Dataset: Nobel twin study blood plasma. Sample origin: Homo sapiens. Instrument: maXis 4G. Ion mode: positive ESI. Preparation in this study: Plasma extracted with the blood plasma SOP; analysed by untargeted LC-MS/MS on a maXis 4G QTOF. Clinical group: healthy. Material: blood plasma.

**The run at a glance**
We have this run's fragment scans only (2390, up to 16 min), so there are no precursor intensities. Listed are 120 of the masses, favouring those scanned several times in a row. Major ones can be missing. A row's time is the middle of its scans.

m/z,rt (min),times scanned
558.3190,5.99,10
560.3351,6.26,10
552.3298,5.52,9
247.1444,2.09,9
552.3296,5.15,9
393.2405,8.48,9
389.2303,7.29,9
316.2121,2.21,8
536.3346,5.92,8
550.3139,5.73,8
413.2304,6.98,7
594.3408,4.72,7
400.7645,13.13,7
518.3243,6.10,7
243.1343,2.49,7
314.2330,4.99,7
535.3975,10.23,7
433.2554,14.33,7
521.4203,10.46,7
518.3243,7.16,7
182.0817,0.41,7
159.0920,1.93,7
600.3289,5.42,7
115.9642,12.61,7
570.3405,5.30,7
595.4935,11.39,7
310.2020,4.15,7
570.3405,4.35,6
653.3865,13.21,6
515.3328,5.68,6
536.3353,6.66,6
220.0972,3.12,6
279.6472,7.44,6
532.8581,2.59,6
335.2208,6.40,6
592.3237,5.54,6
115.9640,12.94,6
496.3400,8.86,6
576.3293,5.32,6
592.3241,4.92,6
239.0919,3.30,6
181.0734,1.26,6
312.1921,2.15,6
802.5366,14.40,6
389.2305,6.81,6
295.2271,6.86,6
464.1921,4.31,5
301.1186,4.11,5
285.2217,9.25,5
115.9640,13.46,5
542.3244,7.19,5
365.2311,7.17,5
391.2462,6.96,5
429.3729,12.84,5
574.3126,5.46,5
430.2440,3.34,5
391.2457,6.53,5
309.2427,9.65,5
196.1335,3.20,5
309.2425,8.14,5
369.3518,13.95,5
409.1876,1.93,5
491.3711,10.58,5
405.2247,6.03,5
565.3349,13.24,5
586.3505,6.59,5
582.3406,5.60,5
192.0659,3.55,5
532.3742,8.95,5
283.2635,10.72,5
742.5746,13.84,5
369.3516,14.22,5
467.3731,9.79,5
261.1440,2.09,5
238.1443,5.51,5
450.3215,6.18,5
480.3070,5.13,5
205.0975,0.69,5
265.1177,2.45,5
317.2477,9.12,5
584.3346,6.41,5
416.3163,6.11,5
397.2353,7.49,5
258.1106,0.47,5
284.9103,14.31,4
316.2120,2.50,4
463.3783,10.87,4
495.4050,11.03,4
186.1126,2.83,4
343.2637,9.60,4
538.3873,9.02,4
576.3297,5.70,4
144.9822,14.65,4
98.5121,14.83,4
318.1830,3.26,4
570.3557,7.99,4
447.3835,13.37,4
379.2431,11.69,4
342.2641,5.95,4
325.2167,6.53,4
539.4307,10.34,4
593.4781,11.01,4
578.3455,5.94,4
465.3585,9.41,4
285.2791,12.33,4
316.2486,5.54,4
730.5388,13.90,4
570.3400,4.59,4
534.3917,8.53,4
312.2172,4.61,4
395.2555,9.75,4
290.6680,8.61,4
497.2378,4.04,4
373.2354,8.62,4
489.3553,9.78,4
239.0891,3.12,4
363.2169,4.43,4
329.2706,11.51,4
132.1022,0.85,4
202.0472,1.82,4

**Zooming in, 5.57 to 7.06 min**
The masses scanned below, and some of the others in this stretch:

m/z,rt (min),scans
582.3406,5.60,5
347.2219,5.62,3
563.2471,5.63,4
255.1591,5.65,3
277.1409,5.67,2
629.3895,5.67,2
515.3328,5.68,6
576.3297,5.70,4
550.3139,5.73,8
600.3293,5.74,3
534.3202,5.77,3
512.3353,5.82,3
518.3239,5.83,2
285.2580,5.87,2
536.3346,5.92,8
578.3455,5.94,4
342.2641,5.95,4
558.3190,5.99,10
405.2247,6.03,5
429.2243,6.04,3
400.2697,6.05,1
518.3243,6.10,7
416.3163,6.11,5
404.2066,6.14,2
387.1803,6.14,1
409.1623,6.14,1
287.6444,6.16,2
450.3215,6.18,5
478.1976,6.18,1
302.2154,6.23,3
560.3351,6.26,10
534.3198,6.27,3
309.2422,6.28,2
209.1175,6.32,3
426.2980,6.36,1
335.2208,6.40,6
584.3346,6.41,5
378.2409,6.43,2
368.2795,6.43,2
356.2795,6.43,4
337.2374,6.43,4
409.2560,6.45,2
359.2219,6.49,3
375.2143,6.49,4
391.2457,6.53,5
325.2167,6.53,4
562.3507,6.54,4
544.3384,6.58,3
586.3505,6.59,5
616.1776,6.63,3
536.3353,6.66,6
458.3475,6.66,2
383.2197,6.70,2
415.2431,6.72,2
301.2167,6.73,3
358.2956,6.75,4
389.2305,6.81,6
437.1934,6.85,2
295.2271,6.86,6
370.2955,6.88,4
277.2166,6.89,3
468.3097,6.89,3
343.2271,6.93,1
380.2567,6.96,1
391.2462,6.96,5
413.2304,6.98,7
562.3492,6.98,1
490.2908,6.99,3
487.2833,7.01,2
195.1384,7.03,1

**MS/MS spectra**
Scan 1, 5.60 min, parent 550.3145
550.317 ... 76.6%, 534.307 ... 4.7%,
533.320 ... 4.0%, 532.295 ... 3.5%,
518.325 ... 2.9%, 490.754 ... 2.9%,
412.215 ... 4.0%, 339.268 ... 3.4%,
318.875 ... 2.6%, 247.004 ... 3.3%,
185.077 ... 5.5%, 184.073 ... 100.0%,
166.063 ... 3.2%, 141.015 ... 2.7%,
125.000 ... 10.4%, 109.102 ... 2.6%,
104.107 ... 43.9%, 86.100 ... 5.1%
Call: Ion C26H49NO9P+, likely [M+H]+ of C26H48NO9P; structure open. Class: Glycerophospholipids.
Assigned peaks:
- m/z 550.317 C26H49NO9P+ (precursor)
- m/z 125.000 C2H6O4P+
- m/z 104.107 C5H14NO+

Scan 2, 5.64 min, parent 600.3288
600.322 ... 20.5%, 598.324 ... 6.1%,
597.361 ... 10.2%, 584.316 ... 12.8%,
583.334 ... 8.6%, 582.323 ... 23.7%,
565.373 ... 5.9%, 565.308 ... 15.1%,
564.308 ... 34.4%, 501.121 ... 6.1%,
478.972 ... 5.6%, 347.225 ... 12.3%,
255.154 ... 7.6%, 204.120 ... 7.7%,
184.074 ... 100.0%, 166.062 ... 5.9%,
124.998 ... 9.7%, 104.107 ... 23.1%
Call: A weak lead: LPC 22:6;O2, C30H50NO9P, [M+H]+.
Assigned peaks:
- m/z 564.308 C30H47NO7P+ (2 H2O lost)
- m/z 104.107 C5H14NO+

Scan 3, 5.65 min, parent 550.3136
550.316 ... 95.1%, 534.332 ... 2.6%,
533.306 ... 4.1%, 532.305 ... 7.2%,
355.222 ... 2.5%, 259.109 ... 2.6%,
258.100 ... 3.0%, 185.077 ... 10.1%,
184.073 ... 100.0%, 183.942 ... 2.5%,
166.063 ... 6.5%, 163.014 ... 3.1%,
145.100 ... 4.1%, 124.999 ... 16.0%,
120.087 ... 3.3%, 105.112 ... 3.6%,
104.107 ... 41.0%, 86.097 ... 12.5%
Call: Ion C26H49NO9P+, likely [M+H]+ of C26H48NO9P; structure open. Class: Glycerophospholipids.
Assigned peaks:
- m/z 550.316 C26H49NO9P+ (precursor)
- m/z 532.305 C26H47NO8P+ (H2O lost)
- m/z 166.063 C5H13NO3P+
- m/z 145.100 C11H13+
- m/z 124.999 C2H6O4P+
- m/z 104.107 C5H14NO+
- m/z 86.097 C5H12N+

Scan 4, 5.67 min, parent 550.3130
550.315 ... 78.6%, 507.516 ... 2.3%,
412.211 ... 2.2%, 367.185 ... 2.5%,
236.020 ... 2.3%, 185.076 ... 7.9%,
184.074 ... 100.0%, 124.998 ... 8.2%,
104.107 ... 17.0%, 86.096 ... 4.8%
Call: The ion is C26H49NO9P+. Class: Glycerophospholipids.
Assigned peaks:
- m/z 550.315 C26H49NO9P+ (precursor)
- m/z 104.107 C5H14NO+
- m/z 86.096 C5H12N+

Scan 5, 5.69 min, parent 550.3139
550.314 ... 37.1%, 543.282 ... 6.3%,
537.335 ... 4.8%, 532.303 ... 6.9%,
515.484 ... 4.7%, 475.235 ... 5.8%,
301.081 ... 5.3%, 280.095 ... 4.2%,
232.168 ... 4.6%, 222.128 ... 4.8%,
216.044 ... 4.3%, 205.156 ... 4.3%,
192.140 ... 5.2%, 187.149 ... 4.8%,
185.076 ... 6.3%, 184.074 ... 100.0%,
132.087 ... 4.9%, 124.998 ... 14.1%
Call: Tentative composition C26H49NO9P+.
Assigned peaks:
- m/z 550.314 C26H49NO9P+ (precursor)
- m/z 532.303 C26H47NO8P+ (H2O lost)
- m/z 280.095 C10H19NO6P+
- m/z 222.128 C16H16N+
- m/z 187.149 C14H19+

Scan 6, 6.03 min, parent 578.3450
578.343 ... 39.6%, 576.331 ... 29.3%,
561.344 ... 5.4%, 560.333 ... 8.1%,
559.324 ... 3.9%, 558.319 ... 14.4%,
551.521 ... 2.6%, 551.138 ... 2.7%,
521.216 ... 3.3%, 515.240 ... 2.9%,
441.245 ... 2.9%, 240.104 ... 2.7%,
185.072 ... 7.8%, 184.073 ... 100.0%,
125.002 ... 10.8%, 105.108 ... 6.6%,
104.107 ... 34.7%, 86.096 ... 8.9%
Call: A weak lead: PC 20:2;O, C28H52NO9P, [M+H]+.
Assigned peaks:
- m/z 578.343 C28H53NO9P+ (precursor)
- m/z 560.333 C28H51NO8P+ (H2O lost)
- m/z 104.107 C5H14NO+
- m/z 86.096 C5H12N+

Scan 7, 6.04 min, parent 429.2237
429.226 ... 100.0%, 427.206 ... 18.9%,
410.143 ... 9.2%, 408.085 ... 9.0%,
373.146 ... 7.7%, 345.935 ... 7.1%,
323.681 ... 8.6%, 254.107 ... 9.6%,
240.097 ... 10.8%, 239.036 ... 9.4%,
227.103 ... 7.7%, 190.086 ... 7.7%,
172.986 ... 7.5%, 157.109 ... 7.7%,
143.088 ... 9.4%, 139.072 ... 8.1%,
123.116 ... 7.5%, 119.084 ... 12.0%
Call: Low-mass fragments fit 157.109 C6H13N4O+. No formula scored well. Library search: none.

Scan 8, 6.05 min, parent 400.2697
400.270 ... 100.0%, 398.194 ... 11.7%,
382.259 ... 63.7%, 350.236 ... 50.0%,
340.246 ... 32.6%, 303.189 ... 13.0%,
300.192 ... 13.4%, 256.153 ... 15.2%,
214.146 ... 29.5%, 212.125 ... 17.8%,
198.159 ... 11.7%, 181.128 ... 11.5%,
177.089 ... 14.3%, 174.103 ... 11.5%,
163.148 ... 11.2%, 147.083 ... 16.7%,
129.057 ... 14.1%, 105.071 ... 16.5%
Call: Tentative composition C21H38NO6+.

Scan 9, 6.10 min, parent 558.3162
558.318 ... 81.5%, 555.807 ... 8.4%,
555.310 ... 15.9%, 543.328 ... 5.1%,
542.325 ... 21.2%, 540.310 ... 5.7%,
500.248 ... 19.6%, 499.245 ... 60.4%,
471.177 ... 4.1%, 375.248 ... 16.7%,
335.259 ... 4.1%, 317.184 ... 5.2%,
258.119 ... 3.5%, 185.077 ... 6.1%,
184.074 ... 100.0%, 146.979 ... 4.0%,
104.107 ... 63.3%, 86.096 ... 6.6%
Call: Tentative composition C26H50NNaO8P+. Class: Glycerophospholipids.
Assigned peaks:
- m/z 558.318 C26H50NNaO8P+ (precursor)
- m/z 499.245 C23H41NaO8P+ (C3H9N lost)
- m/z 335.259 C21H35O3+
- m/z 317.184 C14H31NaO4P+
- m/z 104.107 C5H14NO+
- m/z 86.096 C5H12N+

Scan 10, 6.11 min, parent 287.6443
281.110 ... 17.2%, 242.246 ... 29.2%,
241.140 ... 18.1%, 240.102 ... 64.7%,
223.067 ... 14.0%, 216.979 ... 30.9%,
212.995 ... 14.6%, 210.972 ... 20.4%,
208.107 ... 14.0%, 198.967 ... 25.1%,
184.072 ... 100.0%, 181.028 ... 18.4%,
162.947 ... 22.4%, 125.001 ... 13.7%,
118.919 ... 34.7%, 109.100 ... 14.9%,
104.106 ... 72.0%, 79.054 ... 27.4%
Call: Low-mass fragments fit 79.054 C6H7+. No formula scored well. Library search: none.

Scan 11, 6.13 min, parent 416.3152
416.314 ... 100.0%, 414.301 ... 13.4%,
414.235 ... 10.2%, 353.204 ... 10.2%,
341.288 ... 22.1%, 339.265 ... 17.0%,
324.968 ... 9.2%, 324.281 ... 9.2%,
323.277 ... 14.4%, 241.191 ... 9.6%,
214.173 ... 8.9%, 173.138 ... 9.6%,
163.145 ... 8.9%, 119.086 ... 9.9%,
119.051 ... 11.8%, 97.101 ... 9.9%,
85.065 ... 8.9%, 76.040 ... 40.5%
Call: Tentative composition C26H42NO3+. May be an in-source fragment.

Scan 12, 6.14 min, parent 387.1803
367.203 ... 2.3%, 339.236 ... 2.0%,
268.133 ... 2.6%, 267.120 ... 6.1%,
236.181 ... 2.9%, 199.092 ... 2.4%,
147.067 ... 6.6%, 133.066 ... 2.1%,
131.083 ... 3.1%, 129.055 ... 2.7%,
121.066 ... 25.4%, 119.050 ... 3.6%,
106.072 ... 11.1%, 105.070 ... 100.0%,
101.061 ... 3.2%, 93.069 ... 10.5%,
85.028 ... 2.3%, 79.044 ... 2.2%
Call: The ion is C22H27O6+. This scan alone may not settle the call.
Assigned peaks:
- m/z 121.066 C8H9O+
- m/z 105.070 C8H9+
- m/z 93.069 C7H9+

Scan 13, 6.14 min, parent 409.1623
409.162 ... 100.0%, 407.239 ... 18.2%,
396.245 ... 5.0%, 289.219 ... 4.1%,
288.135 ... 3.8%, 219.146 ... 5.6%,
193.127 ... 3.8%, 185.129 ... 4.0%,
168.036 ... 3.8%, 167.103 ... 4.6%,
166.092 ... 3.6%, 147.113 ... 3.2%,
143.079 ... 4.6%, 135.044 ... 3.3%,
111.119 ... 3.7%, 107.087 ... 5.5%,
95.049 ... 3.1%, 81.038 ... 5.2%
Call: Tentative composition C22H26NaO6+. This scan alone may not settle the call.

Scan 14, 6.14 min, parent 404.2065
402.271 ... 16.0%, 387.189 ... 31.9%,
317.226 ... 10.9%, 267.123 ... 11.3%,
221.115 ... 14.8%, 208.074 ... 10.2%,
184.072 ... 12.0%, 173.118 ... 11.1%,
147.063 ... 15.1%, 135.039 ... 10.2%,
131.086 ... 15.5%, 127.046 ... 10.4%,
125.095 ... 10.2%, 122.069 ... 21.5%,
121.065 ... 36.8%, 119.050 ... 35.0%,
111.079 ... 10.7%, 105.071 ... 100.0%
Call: Tentative composition C22H30NO6+. Another ion of the same compound would help confirm this.
Assigned peaks:
- m/z 267.123 C14H19O5+
- m/z 131.086 C10H11+
- m/z 121.065 C8H9O+
- m/z 119.050 C8H7O+
- m/z 105.071 C8H9+

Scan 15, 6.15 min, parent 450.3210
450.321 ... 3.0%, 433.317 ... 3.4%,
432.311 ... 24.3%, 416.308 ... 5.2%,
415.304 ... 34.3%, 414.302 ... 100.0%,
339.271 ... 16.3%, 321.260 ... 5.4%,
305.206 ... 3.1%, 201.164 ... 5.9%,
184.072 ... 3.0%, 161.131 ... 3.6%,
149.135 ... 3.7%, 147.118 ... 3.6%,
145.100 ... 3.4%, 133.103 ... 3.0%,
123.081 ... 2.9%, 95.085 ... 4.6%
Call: Ion C26H44NO5+, likely [M+H]+ of C26H43NO5; structure open. Class: Steroids and steroid derivatives. This scan alone may not settle the call.
Assigned peaks:
- m/z 450.321 C26H44NO5+ (precursor)
- m/z 432.311 C26H42NO4+ (H2O lost)
- m/z 414.302 C26H40NO3+ (2 H2O lost)
- m/z 201.164 C15H21+
- m/z 95.085 C7H11+
Possible structures for C26H43NO5 [M+H]+ (probability):
- 0.23 glycodeoxycholic acid, CC(CCC(=O)NCC(=O)O)C1CCC2C3CCC4CC(O)CCC4(C)C3CC(O)C12C
- 0.03 CC(CCC(=O)NCC(=O)O)C1CCC2C3CCC4CC(O)C(O)CC4(C)C3CCC12C (in silico)
- 0.74 not listed

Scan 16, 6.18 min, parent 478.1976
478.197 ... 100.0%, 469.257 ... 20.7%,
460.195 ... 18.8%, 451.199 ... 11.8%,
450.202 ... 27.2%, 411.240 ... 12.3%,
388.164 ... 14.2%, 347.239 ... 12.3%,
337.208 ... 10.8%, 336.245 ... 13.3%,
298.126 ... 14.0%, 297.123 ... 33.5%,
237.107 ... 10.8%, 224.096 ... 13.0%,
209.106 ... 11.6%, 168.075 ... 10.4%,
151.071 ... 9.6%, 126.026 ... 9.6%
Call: Tentative composition C26H28N3O6+.

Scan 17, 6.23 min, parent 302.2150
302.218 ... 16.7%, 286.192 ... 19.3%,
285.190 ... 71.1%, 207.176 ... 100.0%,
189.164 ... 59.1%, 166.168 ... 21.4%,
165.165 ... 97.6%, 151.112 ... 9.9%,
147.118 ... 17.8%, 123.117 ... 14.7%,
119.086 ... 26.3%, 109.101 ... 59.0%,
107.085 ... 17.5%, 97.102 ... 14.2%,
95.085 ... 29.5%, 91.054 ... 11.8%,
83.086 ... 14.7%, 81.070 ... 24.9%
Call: Tentative composition C16H32NO2S+. This scan alone may not settle the call.

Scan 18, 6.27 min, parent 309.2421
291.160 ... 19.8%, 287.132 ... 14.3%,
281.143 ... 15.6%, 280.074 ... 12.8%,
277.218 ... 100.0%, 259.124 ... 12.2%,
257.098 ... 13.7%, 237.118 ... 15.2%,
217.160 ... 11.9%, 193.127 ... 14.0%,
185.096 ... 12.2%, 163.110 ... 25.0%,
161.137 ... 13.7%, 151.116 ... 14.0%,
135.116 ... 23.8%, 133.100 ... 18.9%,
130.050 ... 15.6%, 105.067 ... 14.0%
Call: Tentative composition C19H33O3+. Much of the strong signal is not assigned to this ion.

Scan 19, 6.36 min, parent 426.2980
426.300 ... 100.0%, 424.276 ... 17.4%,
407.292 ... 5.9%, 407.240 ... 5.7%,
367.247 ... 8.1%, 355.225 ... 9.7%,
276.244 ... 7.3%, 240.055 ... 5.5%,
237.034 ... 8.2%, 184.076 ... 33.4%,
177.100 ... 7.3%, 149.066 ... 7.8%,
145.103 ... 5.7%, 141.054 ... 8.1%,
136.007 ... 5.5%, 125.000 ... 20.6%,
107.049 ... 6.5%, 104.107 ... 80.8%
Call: A weak lead: LPC O-12:0, C20H44NO6P, [M+H]+.
Assigned peaks:
- m/z 426.300 C20H45NO6P+ (precursor)
- m/z 355.225 C16H36O6P+ (C4H9N lost)
- m/z 141.054 C7H9O3+
- m/z 125.000 C2H6O4P+
- m/z 107.049 C7H7O+
- m/z 104.107 C5H14NO+

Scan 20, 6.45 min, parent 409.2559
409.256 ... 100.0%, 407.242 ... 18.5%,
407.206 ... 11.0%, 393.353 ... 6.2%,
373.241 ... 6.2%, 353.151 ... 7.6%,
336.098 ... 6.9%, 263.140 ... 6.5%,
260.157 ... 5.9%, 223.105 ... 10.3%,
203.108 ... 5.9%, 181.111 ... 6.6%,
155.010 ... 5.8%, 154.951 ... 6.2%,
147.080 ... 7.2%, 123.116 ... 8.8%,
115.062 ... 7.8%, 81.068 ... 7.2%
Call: No formula scored well. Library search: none.

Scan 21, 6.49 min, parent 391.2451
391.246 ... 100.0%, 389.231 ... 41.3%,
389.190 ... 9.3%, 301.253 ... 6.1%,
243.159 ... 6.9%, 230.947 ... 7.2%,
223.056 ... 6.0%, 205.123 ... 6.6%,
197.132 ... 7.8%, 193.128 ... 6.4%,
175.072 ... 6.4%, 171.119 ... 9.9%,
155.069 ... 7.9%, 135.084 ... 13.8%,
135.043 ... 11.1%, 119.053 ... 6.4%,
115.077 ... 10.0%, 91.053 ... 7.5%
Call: Tentative composition C21H36NaO5+. This scan alone may not settle the call.

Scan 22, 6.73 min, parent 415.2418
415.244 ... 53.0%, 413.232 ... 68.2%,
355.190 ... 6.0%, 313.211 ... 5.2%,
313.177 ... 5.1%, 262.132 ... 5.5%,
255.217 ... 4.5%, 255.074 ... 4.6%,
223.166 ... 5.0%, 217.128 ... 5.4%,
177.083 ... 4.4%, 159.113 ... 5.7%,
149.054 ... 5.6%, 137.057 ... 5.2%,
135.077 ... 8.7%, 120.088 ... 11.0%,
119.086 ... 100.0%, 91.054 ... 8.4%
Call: Low-mass fragments fit 159.113 C7H15N2O2+, 119.086 C9H11+, 91.054 C7H7+. No formula scored well. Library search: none.

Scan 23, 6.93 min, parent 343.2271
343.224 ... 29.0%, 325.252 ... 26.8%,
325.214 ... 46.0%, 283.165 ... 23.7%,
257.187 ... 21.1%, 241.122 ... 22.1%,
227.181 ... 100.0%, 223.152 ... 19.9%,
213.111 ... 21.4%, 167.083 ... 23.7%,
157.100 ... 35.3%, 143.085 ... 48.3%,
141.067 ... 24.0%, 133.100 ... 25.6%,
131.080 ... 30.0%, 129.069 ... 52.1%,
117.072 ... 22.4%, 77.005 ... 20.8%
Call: The ion is C22H31O3+. Much of the strong signal is not assigned to this ion.

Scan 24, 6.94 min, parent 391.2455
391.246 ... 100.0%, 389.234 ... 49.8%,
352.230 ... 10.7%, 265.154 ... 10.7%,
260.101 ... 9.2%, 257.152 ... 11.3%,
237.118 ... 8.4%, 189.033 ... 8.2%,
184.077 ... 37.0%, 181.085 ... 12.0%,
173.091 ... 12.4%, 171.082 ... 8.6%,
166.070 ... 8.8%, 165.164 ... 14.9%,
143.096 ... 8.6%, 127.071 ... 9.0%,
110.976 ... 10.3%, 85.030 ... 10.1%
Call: Low-mass fragments fit 165.164 C12H21+. No formula scored well. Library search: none.

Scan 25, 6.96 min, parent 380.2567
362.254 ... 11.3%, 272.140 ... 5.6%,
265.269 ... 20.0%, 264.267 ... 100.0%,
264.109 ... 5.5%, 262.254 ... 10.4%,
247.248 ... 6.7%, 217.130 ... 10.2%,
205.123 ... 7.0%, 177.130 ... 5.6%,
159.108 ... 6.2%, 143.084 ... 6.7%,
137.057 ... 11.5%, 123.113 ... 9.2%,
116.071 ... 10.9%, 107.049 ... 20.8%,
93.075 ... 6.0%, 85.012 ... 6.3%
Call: The ion is C18H39NO5P+.

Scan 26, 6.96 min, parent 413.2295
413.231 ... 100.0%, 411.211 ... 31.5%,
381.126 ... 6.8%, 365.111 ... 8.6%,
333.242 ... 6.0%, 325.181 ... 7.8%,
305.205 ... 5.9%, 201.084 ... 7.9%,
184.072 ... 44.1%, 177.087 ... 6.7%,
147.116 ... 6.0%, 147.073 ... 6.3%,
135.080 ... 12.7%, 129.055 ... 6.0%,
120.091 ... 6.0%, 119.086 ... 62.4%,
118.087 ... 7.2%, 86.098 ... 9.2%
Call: Low-mass fragments fit 147.116 C11H15+, 129.055 C6H9O3+, 119.086 C9H11+. No formula scored well. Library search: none.

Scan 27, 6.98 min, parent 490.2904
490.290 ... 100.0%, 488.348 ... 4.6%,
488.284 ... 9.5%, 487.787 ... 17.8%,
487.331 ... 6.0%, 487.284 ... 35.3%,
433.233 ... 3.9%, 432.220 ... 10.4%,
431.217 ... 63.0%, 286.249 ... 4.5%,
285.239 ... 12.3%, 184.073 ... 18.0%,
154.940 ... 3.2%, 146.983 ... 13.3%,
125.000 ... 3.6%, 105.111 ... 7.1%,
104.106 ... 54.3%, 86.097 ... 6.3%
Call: A weak lead: LPC 14:0, C22H46NO7P, [M+Na]+.
Assigned peaks:
- m/z 490.290 C22H46NNaO7P+ (precursor)
- m/z 433.233 C19H39NaO7P+ (C3H7N lost)
- m/z 431.217 C19H37NaO7P+ (C3H9N lost)
- m/z 104.106 C5H14NO+
- m/z 86.097 C5H12N+

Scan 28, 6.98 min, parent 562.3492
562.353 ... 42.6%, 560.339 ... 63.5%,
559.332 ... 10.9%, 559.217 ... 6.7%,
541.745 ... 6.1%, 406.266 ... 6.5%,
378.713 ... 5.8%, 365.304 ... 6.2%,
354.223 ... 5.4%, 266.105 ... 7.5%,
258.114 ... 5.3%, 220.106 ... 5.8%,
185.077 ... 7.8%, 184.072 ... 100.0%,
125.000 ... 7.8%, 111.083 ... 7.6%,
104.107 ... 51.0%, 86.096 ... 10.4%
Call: Low-mass fragments fit 104.107 C5H14NO+, 86.096 C5H12N+. No formula scored well. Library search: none.

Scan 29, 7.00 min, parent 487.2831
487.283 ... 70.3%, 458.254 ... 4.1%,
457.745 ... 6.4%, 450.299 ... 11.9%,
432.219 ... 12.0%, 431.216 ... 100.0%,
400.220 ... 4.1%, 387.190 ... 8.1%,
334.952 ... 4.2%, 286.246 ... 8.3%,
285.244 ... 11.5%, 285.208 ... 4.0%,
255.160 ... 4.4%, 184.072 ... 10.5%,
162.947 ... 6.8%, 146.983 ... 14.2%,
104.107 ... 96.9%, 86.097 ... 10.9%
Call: Low-mass fragments fit 104.107 C5H14NO+, 86.097 C5H12N+. No formula scored well. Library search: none.

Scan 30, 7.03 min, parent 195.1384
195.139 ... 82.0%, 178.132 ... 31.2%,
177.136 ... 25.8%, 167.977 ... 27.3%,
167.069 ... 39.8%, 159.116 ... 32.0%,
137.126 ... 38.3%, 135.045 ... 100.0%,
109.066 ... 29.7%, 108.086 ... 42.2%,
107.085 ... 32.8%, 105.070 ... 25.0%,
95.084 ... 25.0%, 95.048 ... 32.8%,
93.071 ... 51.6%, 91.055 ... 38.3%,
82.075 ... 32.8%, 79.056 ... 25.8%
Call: The ion is C12H19O2+.

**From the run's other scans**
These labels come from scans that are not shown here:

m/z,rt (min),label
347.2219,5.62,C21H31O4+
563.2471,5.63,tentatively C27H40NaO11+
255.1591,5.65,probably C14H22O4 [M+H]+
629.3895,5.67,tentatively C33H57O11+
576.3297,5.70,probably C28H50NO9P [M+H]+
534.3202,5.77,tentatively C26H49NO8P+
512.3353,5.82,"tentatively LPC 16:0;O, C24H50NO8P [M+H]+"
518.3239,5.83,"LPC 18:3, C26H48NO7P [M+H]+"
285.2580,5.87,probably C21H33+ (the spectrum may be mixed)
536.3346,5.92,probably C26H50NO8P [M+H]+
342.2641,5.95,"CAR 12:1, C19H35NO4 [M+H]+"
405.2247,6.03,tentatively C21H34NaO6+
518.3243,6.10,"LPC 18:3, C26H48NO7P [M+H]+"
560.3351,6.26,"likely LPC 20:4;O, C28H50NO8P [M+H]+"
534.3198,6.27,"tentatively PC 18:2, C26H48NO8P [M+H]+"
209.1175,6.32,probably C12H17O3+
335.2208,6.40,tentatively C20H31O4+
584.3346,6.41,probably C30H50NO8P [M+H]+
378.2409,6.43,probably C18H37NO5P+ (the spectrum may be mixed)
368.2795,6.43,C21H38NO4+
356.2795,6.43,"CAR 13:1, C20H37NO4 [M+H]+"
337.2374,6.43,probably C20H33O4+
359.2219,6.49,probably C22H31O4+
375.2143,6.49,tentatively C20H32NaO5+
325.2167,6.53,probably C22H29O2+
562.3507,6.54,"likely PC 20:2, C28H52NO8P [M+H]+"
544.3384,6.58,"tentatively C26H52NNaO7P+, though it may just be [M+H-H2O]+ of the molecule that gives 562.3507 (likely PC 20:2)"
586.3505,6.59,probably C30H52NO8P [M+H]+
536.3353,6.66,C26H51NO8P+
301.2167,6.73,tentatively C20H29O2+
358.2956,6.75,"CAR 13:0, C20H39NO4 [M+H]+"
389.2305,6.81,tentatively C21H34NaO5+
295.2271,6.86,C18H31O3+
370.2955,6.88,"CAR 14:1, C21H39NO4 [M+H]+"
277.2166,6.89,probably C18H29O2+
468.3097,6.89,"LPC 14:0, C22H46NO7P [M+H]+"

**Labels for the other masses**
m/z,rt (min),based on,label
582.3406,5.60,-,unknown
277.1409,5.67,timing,probably [M+Na]+ of the molecule that gives 255.1591 (C14H22O4)
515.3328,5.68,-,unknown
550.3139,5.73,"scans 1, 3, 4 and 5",probably C26H48NO9P [M+H]+
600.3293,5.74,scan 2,"tentatively LPC 22:6;O2, C30H50NO9P [M+H]+"
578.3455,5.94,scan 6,"tentatively PC 20:2;O, C28H52NO9P [M+H]+"
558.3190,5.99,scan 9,tentatively C26H50NNaO8P+
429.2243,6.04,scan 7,unknown
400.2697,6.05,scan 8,tentatively C21H38NO6+
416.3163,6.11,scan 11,tentatively C26H42NO3+
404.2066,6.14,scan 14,tentatively C22H30NO6+
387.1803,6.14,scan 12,probably C22H27O6+
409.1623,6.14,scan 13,tentatively C22H26NaO6+
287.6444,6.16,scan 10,unknown
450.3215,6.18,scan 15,probably C26H43NO5 [M+H]+
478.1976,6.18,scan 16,tentatively C26H28N3O6+
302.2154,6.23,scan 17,tentatively C16H32NO2S+
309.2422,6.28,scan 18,tentatively C19H33O3+ (the spectrum may be mixed)
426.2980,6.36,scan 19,"tentatively LPC O-12:0, C20H44NO6P [M+H]+, often an added standard"
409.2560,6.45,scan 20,unknown
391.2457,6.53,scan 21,tentatively C21H36NaO5+
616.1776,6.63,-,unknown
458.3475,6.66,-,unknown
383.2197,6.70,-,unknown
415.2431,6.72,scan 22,unknown
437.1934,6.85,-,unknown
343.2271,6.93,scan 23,probably C22H31O3+ (the spectrum may be mixed)
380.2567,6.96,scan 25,probably C18H39NO5P+
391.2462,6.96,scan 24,unknown
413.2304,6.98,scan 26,unknown
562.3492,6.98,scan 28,unknown
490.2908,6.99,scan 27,"tentatively LPC 14:0, C22H46NO7P [M+Na]+"
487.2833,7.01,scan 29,unknown
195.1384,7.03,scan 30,probably C12H19O2+

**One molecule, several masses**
- At 5.65 min, 2 masses probably come from one molecule, C14H22O4: 255.1591 [M+H]+ and 277.1409 [M+Na]+.